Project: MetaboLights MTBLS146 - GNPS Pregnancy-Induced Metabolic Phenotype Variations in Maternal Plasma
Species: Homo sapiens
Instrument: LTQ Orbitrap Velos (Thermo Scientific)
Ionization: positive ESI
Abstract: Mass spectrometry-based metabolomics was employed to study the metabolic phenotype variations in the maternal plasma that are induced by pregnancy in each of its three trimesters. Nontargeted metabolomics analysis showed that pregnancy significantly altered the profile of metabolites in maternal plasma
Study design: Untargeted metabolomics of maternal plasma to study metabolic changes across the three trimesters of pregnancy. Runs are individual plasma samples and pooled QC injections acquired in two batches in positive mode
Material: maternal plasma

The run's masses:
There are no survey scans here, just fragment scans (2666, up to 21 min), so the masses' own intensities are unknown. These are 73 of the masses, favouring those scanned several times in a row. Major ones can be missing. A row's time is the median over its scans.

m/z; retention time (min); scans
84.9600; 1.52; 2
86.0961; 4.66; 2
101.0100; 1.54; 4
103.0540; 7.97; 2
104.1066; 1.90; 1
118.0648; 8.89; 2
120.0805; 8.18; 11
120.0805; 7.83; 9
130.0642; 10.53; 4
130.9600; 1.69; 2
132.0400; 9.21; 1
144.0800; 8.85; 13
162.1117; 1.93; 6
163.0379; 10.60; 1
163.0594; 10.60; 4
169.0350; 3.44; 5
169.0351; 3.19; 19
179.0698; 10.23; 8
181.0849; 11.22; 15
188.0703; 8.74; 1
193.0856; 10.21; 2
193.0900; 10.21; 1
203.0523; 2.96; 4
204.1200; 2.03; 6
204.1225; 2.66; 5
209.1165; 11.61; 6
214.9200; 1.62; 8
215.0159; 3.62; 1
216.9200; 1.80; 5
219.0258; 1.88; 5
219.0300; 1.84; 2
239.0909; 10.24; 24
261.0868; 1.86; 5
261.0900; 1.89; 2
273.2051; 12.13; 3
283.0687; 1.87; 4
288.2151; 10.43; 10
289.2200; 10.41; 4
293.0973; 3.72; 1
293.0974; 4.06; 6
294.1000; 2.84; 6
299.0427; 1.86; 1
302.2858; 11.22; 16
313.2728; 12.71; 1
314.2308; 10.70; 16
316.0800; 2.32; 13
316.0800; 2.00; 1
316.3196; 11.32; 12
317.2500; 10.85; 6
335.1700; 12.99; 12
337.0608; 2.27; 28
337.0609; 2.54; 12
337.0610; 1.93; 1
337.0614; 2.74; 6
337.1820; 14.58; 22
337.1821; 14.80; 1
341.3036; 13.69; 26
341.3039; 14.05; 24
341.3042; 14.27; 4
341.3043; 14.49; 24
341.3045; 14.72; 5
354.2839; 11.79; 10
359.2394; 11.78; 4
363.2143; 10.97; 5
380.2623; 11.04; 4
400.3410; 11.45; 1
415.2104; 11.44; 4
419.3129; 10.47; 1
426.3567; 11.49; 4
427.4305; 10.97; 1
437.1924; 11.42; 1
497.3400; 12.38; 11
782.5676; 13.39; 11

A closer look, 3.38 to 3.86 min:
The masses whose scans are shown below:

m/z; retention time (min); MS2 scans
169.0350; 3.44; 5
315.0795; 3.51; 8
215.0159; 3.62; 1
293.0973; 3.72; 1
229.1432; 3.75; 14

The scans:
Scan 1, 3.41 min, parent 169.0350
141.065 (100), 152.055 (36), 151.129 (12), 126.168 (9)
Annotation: The ion is C5H5N4O3+. This scan alone may not settle the call. Some main peaks are unassigned, so the spectrum may be mixed.

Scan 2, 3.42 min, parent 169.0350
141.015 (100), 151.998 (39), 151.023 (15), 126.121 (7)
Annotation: [M+H]+ of C5H4N4O3, probably Uric acid, O=c1[nH]c(=O)c2[nH]c(O)nc2[nH]1. This scan alone may not settle the call.
Possible structures for C5H4N4O3 [M+H]+ (probability):
Uric acid, O=c1[nH]c(=O)c2[nH]c(O)nc2[nH]1, p=0.82
2,4-dihydro-1H-pyrazolo[4,3-d]pyrimidine-3,5,7-trione, O=c1[nH]c(=O)c2[nH][nH]c(=O)c2[nH]1, p=0.03
none of these, p=0.15

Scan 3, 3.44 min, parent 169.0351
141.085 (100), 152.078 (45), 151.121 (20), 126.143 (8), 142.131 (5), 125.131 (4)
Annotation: The ion is C5H5N4O3+. This scan alone may not settle the call. Some main peaks are unassigned, so the spectrum may be mixed.

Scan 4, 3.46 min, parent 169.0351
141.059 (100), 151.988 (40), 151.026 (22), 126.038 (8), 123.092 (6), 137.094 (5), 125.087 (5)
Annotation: Tentative composition C5H5N4O3+. This scan alone may not settle the call. Some main peaks are unassigned, so the spectrum may be mixed.

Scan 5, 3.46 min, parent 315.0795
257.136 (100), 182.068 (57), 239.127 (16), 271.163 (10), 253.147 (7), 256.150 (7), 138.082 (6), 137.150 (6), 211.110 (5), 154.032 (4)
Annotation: Tentative composition C10H16N2NaO8+. This scan alone may not settle the call. Some main peaks are unassigned, so the spectrum may be mixed.

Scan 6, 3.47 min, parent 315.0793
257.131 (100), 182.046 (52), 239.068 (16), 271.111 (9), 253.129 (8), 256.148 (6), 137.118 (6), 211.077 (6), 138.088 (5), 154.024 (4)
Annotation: Tentative composition C10H16N2NaO8+. This scan alone may not settle the call. Some main peaks are unassigned, so the spectrum may be mixed.

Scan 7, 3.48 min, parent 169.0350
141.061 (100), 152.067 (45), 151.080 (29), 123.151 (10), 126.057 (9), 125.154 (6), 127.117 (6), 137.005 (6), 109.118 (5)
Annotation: The ion is C5H5N4O3+. This scan alone may not settle the call. Some main peaks are unassigned, so the spectrum may be mixed.

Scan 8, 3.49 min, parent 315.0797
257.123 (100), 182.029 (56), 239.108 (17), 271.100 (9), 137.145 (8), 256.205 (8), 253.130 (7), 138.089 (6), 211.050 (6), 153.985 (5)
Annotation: Tentative composition C10H16N2NaO8+. This scan alone may not settle the call. Some main peaks are unassigned, so the spectrum may be mixed.

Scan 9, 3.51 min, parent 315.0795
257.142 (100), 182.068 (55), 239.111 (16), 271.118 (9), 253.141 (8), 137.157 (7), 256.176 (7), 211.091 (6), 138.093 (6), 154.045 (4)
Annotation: Tentative composition C10H16N2NaO8+. This scan alone may not settle the call. Some main peaks are unassigned, so the spectrum may be mixed.

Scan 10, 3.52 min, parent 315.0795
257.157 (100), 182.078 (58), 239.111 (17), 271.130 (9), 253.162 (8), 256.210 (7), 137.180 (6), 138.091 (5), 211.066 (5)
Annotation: The ion is C10H16N2NaO8+. This scan alone may not settle the call. Some main peaks are unassigned, so the spectrum may be mixed.

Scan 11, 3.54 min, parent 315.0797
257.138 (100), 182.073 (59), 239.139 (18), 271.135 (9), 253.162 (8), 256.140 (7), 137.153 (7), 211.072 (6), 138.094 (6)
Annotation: Tentative composition C10H16N2NaO8+. This scan alone may not settle the call. Some main peaks are unassigned, so the spectrum may be mixed.

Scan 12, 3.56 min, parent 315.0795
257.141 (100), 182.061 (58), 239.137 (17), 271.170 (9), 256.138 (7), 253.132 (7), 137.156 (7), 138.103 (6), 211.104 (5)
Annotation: The ion is C10H16N2NaO8+. This scan alone may not settle the call. Some main peaks are unassigned, so the spectrum may be mixed.

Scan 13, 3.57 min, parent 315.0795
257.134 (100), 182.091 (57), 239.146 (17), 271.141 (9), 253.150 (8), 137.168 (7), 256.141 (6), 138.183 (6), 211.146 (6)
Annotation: The ion is C10H16N2NaO8+. This scan alone may not settle the call. Some main peaks are unassigned, so the spectrum may be mixed.

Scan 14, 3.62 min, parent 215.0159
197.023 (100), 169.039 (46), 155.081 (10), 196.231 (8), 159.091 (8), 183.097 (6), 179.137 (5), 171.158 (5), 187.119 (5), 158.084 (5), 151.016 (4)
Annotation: Tentative composition C6H8NaO7+. This scan alone may not settle the call. Some main peaks are unassigned, so the spectrum may be mixed.

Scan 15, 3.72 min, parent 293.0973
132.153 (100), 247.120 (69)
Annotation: Tentative composition C10H17N2O8+. This ion alone may not settle the call. Some main peaks are unassigned, so the spectrum may be mixed.

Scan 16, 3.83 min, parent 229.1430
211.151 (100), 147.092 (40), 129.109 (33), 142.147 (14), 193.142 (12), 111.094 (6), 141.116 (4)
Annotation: The ion is C12H21O4+. This scan alone may not settle the call. Some main peaks are unassigned, so the spectrum may be mixed.

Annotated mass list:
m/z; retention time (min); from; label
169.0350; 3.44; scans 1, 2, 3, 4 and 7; likely Uric acid, C5H4N4O3 [M+H]+
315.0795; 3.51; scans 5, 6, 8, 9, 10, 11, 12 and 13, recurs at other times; tentatively C10H16N2NaO8+ (the spectrum may be mixed) (perhaps background, or a peak's tail)
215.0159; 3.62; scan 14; tentatively C6H8NaO7+ (the spectrum may be mixed)
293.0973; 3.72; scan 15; tentatively C10H17N2O8+ (the spectrum may be mixed)
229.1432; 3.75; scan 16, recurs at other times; probably C12H21O4+ (the spectrum may be mixed) (perhaps background, or a peak's tail)